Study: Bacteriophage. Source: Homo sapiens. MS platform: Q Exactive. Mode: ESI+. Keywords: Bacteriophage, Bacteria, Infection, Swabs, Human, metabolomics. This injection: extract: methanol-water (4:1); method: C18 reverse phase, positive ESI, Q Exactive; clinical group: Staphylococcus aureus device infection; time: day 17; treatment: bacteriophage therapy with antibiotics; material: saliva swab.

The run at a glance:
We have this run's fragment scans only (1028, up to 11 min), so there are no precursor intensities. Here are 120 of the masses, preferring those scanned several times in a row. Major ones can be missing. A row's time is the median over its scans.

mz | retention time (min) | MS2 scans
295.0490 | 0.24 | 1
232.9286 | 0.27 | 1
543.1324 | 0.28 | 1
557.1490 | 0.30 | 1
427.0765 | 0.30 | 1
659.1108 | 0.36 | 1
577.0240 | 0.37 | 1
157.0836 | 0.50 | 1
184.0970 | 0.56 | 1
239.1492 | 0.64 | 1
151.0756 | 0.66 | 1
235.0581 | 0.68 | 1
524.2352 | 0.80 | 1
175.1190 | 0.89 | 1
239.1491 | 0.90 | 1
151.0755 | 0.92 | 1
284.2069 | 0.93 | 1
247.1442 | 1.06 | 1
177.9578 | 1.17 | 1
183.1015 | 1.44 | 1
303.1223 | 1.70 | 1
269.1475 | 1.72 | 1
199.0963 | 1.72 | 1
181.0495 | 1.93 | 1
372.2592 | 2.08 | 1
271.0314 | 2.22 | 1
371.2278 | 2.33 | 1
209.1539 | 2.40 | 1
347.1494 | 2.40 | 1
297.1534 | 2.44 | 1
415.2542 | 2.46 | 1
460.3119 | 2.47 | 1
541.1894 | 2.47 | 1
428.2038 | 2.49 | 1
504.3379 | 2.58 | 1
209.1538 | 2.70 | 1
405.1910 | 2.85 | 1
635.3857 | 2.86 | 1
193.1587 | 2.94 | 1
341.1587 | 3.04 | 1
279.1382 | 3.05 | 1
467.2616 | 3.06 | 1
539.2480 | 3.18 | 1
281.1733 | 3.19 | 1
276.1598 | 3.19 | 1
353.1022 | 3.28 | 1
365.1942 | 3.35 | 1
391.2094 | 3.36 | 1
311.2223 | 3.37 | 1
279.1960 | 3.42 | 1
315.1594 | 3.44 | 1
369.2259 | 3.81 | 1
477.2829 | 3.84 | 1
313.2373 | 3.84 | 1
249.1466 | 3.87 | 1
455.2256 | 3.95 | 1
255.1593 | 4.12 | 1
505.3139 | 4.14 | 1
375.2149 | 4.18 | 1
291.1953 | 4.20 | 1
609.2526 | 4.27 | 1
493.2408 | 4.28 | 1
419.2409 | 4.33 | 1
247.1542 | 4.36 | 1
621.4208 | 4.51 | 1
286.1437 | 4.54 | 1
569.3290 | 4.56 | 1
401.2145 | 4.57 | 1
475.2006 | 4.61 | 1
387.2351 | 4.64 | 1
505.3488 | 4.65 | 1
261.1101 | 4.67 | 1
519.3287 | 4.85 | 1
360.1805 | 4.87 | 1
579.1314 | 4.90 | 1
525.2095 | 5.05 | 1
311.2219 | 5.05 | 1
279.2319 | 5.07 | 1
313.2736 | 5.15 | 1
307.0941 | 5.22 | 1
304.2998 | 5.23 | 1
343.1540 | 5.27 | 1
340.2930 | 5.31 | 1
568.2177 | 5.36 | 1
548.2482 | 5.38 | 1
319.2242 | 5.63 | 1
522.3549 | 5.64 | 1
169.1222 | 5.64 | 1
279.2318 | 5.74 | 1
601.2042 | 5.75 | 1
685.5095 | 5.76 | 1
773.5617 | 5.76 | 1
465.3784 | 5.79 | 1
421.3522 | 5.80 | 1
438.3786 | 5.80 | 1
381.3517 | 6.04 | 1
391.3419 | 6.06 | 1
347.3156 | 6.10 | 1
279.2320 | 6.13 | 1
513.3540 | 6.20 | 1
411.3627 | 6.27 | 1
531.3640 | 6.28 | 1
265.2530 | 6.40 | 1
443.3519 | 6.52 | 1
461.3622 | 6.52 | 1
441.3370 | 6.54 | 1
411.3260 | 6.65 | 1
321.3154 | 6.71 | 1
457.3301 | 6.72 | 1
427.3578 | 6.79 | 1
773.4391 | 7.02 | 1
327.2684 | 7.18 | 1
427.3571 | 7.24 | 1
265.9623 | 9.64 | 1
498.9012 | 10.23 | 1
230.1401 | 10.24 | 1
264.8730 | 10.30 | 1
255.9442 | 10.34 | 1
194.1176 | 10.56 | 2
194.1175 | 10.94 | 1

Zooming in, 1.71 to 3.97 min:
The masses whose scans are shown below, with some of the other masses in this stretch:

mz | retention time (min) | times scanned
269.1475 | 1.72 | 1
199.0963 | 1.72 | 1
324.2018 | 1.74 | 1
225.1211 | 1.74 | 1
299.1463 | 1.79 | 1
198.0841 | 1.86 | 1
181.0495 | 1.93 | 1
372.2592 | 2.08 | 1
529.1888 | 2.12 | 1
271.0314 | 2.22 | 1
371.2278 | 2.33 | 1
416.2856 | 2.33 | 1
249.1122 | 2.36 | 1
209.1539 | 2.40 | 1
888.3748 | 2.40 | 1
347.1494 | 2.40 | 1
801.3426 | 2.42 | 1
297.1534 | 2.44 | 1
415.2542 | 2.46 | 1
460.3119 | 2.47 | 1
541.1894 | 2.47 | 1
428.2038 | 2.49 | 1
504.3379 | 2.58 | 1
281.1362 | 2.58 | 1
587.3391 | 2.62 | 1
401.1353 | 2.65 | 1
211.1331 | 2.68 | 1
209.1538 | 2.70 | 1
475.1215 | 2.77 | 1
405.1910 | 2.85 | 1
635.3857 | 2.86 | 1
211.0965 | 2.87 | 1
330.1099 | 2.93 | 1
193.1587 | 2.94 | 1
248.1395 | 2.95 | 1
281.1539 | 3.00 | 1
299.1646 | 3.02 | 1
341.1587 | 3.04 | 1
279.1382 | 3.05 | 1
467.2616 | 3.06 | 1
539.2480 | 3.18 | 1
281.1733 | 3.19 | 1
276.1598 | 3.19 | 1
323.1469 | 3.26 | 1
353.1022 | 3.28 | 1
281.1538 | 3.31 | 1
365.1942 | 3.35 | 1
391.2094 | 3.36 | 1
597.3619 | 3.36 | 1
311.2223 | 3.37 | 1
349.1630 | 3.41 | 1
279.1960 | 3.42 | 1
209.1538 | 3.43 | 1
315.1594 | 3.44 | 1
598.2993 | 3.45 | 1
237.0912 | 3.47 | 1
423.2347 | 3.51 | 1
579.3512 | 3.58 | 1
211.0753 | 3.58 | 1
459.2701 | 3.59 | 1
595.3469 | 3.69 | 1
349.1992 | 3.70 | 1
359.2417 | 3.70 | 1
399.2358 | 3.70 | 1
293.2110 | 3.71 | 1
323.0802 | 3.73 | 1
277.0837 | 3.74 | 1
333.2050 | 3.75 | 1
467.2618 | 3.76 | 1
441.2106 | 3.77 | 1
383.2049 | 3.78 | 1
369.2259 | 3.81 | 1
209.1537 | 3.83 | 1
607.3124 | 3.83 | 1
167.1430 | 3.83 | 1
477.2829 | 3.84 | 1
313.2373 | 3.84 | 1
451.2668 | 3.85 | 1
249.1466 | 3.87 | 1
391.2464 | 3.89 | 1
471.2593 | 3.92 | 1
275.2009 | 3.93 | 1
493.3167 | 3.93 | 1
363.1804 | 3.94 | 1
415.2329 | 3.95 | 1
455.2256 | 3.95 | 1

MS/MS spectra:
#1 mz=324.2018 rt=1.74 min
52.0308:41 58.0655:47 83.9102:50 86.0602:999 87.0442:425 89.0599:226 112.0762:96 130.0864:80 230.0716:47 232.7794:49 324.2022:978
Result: Tentative composition C14H30NO7+. Estimated probability 0.70.
Fragment ions:
  58.0655 C3H8N+
  86.0602 C4H8NO+
  87.0442 C4H7O2+
  89.0599 C4H9O2+
  112.0762 C6H10NO+
  130.0864 C6H12NO2+
  324.2022 precursor

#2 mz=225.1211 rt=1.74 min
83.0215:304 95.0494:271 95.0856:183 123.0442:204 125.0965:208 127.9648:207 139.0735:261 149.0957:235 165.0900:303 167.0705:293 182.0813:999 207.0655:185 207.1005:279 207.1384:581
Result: Low-mass fragments fit 149.0957 C10H13O+, 125.0965 C8H13O+, 95.0856 C7H11+. No formula scored well. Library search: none.

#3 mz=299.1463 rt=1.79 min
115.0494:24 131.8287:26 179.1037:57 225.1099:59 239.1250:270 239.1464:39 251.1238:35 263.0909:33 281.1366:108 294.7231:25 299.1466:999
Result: Ion C13H24NaO6+, likely [M+Na]+ of C13H24O6; structure open. Estimated probability 0.84.
Fragment ions:
  179.1037 C9H16NaO2+
  225.1099 C10H18NaO4+ loss of C3H6O2
  239.1250 C11H20NaO4+ loss of C2H4O2
  281.1366 C13H22NaO5+ loss of H2O
  299.1466 precursor

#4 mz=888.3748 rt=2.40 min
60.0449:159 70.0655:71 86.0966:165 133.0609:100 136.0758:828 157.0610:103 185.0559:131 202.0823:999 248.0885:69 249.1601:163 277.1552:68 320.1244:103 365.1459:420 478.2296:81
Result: Ion C39H54N9O15+, likely [M+H]+ of C39H53N9O15; structure open. Estimated probability 0.91.
Fragment ions:
  60.0449 C2H6NO+
  70.0655 C4H8N+
  86.0966 C5H12N+
  133.0609 C4H9N2O3+
  136.0758 C8H10NO+
  157.0610 C6H9N2O3+
  185.0559 C7H9N2O4+
  202.0823 C7H12N3O4+
  249.1601 C14H21N2O2+
  277.1552 C15H21N2O3+
  320.1244 C15H18N3O5+
  365.1459 C16H21N4O6+

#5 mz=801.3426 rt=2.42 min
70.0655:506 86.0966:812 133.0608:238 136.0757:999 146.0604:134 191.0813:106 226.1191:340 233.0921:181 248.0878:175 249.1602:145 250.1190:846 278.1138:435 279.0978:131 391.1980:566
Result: The ion is C36H49N8O13+. Estimated probability 0.98.
Fragment ions:
  70.0655 C4H8N+
  86.0966 C5H12N+
  133.0608 C4H9N2O3+
  136.0757 C8H10NO+
  146.0604 C9H8NO+
  191.0813 C10H11N2O2+
  226.1191 C10H16N3O3+
  233.0921 C12H13N2O3+
  248.0878 C8H14N3O6+
  249.1602 C14H21N2O2+
  250.1190 C12H16N3O3+
  278.1138 C13H16N3O4+
  279.0978 C13H15N2O5+

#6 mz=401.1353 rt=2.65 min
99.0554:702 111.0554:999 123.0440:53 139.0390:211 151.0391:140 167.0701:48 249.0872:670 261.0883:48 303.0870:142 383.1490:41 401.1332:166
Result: Low-mass fragments fit 139.0390 C7H7O3+, 123.0440 C7H7O2+, 111.0554 C5H7N2O+, 99.0554 C4H7N2O+. Tentative formulas, best first: C15H26N2NaO7S+ 0.16. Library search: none.

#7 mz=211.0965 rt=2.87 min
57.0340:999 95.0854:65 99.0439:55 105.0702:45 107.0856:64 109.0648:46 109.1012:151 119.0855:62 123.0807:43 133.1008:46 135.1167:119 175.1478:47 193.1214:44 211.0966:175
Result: The ion is C11H15O4+. Estimated probability 1.00.
Fragment ions:
  57.0340 C3H5O+
  95.0854 C7H11+
  99.0439 C5H7O2+
  105.0702 C8H9+
  107.0856 C8H11+
  109.0648 C7H9O+
  109.1012 C8H13+
  119.0855 C9H11+ loss of C2H4O4
  123.0807 C8H11O+ loss of C3H4O3
  133.1008 C10H13+ loss of CH2O4
  211.0966 precursor

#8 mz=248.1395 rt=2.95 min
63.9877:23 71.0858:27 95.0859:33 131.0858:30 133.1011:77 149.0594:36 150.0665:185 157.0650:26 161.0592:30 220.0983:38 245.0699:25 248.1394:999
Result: Tentative composition C13H18N3O2+. Estimated probability 0.71.
Fragment ions:
  71.0858 C5H11+
  95.0859 C7H11+
  131.0858 C10H11+
  133.1011 C10H13+
  149.0594 C9H9O2+ loss of C4H9N3
  150.0665 C7H8N3O+ loss of C6H10O
  157.0650 C11H9O+ loss of C2H9N3O
  161.0592 C10H9O2+ loss of C3H9N3
  248.1394 precursor

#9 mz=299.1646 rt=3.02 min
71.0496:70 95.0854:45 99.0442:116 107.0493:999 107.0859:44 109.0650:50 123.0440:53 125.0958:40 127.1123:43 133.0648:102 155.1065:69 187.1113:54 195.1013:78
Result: Ion C19H23O3+, likely [M+H]+ of C19H22O3; structure open. Estimated probability 0.85.
Candidates for C19H22O3 [M+H]+, with the chance of each:
  1,7-bis(4-hydroxyphenyl)-(6E)-6-hepten-3-ol, Oc1ccc(C=CCCC(O)CCc2ccc(O)cc2)cc1: 0.12
  none of these: 0.88
Fragment ions:
  71.0496 C4H7O+
  95.0854 C7H11+
  99.0442 C5H7O2+
  107.0493 C7H7O+
  107.0859 C8H11+
  109.0650 C7H9O+
  123.0440 C7H7O2+
  125.0958 C8H13O+
  127.1123 C8H15O+
  133.0648 C9H9O+
  155.1065 C9H15O2+
  187.1113 C13H15O+
  195.1013 C11H15O3+

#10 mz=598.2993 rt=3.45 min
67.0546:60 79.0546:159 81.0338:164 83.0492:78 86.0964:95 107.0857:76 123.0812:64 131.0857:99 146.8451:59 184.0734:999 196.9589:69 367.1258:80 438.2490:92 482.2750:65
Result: Low-mass fragments fit 131.0857 C10H11+, 107.0857 C8H11+, 86.0964 C5H12N+, 83.0492 C5H7O+, 81.0338 C5H5O+, 79.0546 C6H7+, 67.0546 C5H7+. Tentative formulas, best first: C31H45NNaO9+ 0.34. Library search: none.

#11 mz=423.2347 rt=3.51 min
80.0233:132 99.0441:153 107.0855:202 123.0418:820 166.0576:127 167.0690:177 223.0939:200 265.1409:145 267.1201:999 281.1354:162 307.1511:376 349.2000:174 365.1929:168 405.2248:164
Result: Tentative composition C21H36NaO7+. Estimated probability 0.76.
Fragment ions:
  99.0441 C5H7O2+
  107.0855 C8H11+
  123.0418 C5H8NaO2+
  223.0939 C10H16NaO4+
  265.1409 C13H22NaO4+
  267.1201 C12H20NaO5+
  281.1354 C13H22NaO5+
  307.1511 C15H24NaO5+
  365.1929 C18H30NaO6+ loss of C3H6O
  405.2248 C21H34NaO6+ loss of H2O

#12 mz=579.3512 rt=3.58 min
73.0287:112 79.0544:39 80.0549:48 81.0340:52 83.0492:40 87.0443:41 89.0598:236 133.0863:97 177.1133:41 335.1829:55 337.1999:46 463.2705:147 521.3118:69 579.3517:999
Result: Low-mass fragments fit 133.0863 C6H13O3+, 89.0598 C4H9O2+, 87.0443 C4H7O2+, 83.0492 C5H7O+, 81.0340 C5H5O+, 79.0544 C6H7+, 73.0287 C3H5O2+. Often a marker: 133.0863 (polyethylene glycol unit), 89.0598 (polyethylene glycol unit); isomers are possible. No formula scored well. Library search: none.

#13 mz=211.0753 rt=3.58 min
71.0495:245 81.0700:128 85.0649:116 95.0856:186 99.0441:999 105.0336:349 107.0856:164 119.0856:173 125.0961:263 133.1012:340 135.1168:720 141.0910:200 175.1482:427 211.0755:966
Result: The ion is C14H11O2+.

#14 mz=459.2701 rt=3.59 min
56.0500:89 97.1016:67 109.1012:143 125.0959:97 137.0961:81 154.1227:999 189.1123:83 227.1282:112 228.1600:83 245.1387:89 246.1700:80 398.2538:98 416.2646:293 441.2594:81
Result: Ion C22H39N2O8+, likely [M+H]+ of C22H38N2O8; structure open. Estimated probability 0.89.
Fragment ions:
  56.0500 C3H6N+
  97.1016 C7H13+
  109.1012 C8H13+
  125.0959 C8H13O+
  137.0961 C9H13O+
  154.1227 C9H16NO+
  189.1123 C9H17O4+
  227.1282 C12H19O4+
  228.1600 C12H22NO3+
  245.1387 C12H21O5+
  246.1700 C12H24NO4+
  398.2538 C21H36NO6+ loss of CH3NO2
  416.2646 C21H38NO7+ loss of HNCO
  441.2594 C22H37N2O7+ loss of H2O

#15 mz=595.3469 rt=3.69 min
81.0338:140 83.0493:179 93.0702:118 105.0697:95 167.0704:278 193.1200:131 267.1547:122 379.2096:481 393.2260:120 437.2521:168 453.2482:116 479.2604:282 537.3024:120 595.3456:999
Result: Low-mass fragments fit 167.0704 C9H11O3+, 105.0697 C8H9+, 93.0702 C7H9+, 83.0493 C5H7O+, 81.0338 C5H5O+. No formula scored well. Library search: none.

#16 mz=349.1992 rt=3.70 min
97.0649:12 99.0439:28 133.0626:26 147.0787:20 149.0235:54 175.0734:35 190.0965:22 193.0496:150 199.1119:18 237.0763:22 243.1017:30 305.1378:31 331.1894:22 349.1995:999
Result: Tentative composition C18H30NaO5+.

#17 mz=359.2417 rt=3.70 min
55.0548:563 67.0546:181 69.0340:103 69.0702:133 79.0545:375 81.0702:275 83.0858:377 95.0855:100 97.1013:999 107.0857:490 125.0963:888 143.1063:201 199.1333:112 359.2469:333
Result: Low-mass fragments fit 143.1063 C8H15O2+, 125.0963 C8H13O+, 107.0857 C8H11+, 97.1013 C7H13+, 95.0855 C7H11+, 83.0858 C6H11+, 81.0702 C6H9+, 79.0545 C6H7+, 69.0702 C5H9+, 69.0340 C4H5O+, 67.0546 C5H7+, 55.0548 C4H7+. No formula scored well. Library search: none.

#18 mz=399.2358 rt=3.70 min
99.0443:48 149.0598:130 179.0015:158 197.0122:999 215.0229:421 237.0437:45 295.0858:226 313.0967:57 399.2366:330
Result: The ion is C19H36NaO7+. A better scan would help confirm this. Some main peaks are unassigned, so the spectrum may be mixed.

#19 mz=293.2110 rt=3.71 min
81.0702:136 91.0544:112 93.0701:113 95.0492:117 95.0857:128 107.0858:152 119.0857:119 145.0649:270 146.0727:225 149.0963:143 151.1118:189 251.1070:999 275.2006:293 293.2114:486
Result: Ion C18H29O3+, likely [M+H]+ of C18H28O3; structure open. Estimated probability 0.92.
Fragment ions:
  81.0702 C6H9+
  91.0544 C7H7+
  93.0701 C7H9+
  95.0492 C6H7O+
  95.0857 C7H11+
  107.0858 C8H11+
  119.0857 C9H11+
  145.0649 C10H9O+
  146.0727 C10H10O+•
  149.0963 C10H13O+
  151.1118 C10H15O+
  275.2006 C18H27O2+ loss of H2O
  293.2114 precursor

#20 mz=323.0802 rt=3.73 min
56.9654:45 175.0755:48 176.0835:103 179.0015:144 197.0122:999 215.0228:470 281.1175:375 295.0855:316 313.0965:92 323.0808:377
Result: Likely metal adduct ion. Estimated probability 0.71.

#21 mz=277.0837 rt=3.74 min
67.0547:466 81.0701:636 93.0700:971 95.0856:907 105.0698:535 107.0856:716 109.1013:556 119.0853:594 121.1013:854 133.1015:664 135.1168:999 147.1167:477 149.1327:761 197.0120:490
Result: Tentative formulas, best first: C11H18O6P+ 0.68. If right, neutral C11H17O6P, [M+H]+. Under C11H18O6P+: assigned product ions: 147.1167 C11H15+, 135.1168 C10H15+, 133.1015 C10H13+, 121.1013 C9H13+, 119.0853 C9H11+, 109.1013 C8H13+, 107.0856 C8H11+, 105.0698 C8H9+, 95.0856 C7H11+, 93.0700 C7H9+, 81.0701 C6H9+, 67.0547 C5H7+. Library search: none.

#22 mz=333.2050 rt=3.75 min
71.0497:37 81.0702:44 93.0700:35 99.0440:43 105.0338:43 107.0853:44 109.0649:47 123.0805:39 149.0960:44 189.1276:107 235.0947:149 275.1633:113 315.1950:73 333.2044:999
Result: Tentative composition C20H29O4+. A better scan would help confirm this. Estimated probability 0.87.
Fragment ions:
  71.0497 C4H7O+
  81.0702 C6H9+
  93.0700 C7H9+
  99.0440 C5H7O2+
  105.0338 C7H5O+
  107.0853 C8H11+
  109.0649 C7H9O+
  123.0805 C8H11O+
  149.0960 C10H13O+
  189.1276 C13H17O+
  315.1950 C20H27O3+ loss of H2O
  333.2044 precursor

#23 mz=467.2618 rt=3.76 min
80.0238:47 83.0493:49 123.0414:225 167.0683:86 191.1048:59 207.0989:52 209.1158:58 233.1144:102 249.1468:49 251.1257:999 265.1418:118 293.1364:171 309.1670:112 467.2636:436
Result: Tentative composition C23H40NaO8+. Estimated probability 0.70.
Fragment ions:
  83.0493 C5H7O+
  123.0414 C5H8NaO2+
  167.0683 C7H12NaO3+
  191.1048 C10H16NaO2+
  207.0989 C10H16NaO3+
  209.1158 C10H18NaO3+
  233.1144 C12H18NaO3+
  249.1468 C13H22NaO3+
  251.1257 C12H20NaO4+
  265.1418 C13H22NaO4+
  293.1364 C14H22NaO5+
  309.1670 C15H26NaO5+
  467.2636 precursor

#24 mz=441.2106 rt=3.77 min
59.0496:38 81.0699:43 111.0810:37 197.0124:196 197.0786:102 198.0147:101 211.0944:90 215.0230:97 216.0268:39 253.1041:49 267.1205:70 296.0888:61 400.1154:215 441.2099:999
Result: Tentative composition C20H34NaO9+.

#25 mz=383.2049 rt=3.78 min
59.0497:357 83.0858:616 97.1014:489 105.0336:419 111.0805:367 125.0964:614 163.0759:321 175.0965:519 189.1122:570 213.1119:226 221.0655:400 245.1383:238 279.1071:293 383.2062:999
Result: Tentative composition C18H32NaO7+. This spectrum alone may not be enough to confirm it. Estimated probability 0.51.
Candidates for C18H32O7 [M+Na]+, with the chance of each:
  Tributyl citrate, CCCCOC(=O)CC(O)(CC(=O)OCCCC)C(=O)OCCCC: 0.26
  tris(2-methylpropyl) 2-hydroxypropane-1,2,3-tricarboxylate, CC(C)COC(=O)CC(O)(CC(=O)OCC(C)C)C(=O)OCC(C)C: 0.04
  dibutyl 2-(1-butylperoxyethenyl)-2-hydroxybutanedioate, C=C(OOCCCC)C(O)(CC(=O)OCCCC)C(=O)OCCCC: 0.04
  none of these: 0.66
Fragment ions:
  59.0497 C3H7O+
  83.0858 C6H11+
  97.1014 C7H13+
  105.0336 C7H5O+
  111.0805 C7H11O+
  125.0964 C8H13O+
  163.0759 C10H11O2+
  175.0965 C8H15O4+
  189.1122 C9H17O4+
  213.1119 C11H17O4+
  221.0655 C8H13O7+
  245.1383 C12H21O5+
  383.2062 precursor

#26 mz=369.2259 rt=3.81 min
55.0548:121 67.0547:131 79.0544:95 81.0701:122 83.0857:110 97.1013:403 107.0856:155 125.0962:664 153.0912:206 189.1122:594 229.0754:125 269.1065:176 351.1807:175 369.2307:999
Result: Low-mass fragments fit 153.0912 C9H13O2+, 125.0962 C8H13O+, 107.0856 C8H11+, 97.1013 C7H13+, 83.0857 C6H11+, 81.0701 C6H9+, 79.0544 C6H7+, 67.0547 C5H7+, 55.0548 C4H7+. No formula scored well. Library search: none. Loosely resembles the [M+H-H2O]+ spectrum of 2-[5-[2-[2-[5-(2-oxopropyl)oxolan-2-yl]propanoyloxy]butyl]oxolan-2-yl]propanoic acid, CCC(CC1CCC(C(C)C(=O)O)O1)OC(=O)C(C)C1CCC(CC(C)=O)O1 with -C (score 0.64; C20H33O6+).

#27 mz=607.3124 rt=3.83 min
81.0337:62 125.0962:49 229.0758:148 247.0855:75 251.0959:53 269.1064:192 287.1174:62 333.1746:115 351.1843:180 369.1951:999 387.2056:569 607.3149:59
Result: The ion is C33H43N4O7+. A better scan would help confirm this.

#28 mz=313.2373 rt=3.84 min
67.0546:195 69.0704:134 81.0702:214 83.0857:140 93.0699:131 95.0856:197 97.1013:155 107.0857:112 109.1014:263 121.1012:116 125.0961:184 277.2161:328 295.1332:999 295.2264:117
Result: The ion is C18H33O4+. Estimated probability 0.99.
Fragment ions:
  67.0546 C5H7+
  69.0704 C5H9+
  81.0702 C6H9+
  83.0857 C6H11+
  93.0699 C7H9+
  95.0856 C7H11+
  97.1013 C7H13+
  107.0857 C8H11+
  109.1014 C8H13+
  121.1012 C9H13+
  125.0961 C8H13O+
  277.2161 C18H29O2+ loss of 2 H2O
  295.2264 C18H31O3+ loss of H2O

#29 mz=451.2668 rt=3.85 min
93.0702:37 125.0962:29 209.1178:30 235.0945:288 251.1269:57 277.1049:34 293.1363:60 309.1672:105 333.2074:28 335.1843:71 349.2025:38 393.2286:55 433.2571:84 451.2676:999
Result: Tentative composition C23H40NaO7+. Estimated probability 0.75.
Fragment ions:
  93.0702 C7H9+
  125.0962 C8H13O+
  209.1178 C12H17O3+
  235.0945 C11H16NaO4+
  277.1049 C13H18NaO5+
  293.1363 C14H22NaO5+
  309.1672 C15H26NaO5+
  433.2571 C23H38NaO6+ loss of H2O
  451.2676 precursor

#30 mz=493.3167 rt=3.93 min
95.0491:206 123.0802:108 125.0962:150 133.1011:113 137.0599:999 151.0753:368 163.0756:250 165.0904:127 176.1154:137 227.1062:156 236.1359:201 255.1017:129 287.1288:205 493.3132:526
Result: Low-mass fragments fit 137.0599 C8H9O2+, 133.1011 C10H13+, 125.0962 C8H13O+, 123.0802 C8H11O+, 95.0491 C6H7O+. No formula scored well. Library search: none.

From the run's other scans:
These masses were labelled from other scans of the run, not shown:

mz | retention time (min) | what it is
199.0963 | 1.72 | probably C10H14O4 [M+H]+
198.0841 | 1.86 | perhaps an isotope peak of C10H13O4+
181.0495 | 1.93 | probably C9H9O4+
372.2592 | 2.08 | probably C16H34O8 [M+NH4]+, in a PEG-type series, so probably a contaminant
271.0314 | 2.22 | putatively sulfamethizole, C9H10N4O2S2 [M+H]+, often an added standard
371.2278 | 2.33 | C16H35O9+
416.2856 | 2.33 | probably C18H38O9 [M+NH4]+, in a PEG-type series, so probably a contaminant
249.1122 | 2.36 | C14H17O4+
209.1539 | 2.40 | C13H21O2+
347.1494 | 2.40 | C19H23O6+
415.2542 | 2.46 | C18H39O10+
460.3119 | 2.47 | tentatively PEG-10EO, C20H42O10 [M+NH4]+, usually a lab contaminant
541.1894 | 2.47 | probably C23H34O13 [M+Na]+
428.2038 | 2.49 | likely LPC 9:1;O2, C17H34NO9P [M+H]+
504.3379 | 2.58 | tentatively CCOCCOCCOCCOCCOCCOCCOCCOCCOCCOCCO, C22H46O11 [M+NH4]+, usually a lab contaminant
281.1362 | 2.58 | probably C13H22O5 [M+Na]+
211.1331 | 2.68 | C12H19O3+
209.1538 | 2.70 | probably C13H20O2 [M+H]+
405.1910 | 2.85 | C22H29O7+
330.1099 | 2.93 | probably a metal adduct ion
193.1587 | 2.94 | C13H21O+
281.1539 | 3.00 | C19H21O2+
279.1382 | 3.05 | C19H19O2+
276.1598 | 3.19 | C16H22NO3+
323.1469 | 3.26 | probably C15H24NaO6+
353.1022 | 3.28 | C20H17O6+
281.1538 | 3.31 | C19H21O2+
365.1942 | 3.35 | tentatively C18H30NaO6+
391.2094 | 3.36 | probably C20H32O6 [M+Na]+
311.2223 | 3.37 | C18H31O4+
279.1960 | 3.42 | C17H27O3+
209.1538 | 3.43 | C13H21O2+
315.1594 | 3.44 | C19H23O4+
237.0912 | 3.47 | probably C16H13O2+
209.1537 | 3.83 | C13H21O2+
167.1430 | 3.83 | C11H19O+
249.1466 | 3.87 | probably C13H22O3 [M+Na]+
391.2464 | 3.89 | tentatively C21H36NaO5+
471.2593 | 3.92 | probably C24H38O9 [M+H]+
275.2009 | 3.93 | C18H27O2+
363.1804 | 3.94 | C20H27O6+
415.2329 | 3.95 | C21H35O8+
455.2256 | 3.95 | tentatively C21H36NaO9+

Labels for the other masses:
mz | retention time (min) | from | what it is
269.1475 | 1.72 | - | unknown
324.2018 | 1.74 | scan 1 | tentatively C14H30NO7+
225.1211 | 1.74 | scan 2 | unknown
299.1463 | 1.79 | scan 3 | probably C13H24O6 [M+Na]+
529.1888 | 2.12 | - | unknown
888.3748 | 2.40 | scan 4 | probably C39H53N9O15 [M+H]+
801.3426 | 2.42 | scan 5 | C36H49N8O13+
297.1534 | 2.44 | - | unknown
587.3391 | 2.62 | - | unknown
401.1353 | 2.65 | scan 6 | unknown
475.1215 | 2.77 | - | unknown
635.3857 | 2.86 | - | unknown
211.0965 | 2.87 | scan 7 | C11H15O4+
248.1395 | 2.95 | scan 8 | tentatively C13H18N3O2+
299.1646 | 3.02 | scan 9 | probably C19H22O3 [M+H]+
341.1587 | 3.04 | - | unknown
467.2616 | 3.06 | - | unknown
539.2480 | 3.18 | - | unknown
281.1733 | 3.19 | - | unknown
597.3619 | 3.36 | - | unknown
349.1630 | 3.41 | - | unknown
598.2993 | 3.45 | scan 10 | unknown
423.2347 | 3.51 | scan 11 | tentatively C21H36NaO7+
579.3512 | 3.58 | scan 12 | unknown
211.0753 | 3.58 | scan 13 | probably C14H11O2+
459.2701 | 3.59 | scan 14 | probably C22H38N2O8 [M+H]+
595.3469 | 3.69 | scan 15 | unknown
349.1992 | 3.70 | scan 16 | tentatively C18H30NaO5+
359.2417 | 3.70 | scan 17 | unknown
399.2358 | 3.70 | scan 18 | probably C19H36NaO7+ (the spectrum may be mixed)
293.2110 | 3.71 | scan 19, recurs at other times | probably C18H28O3 [M+H]+ (perhaps background, or a peak's tail)
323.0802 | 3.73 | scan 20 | probably a metal adduct ion
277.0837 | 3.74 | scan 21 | unknown
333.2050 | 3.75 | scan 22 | tentatively C20H29O4+
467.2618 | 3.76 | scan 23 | tentatively C23H40NaO8+
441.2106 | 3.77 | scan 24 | tentatively C20H34NaO9+
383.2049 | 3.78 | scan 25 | tentatively C18H32NaO7+
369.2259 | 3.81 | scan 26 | unknown
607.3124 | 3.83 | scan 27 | probably C33H43N4O7+
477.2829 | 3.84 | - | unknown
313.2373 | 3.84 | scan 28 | C18H33O4+
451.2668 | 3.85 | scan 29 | tentatively C23H40NaO7+
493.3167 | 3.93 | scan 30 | unknown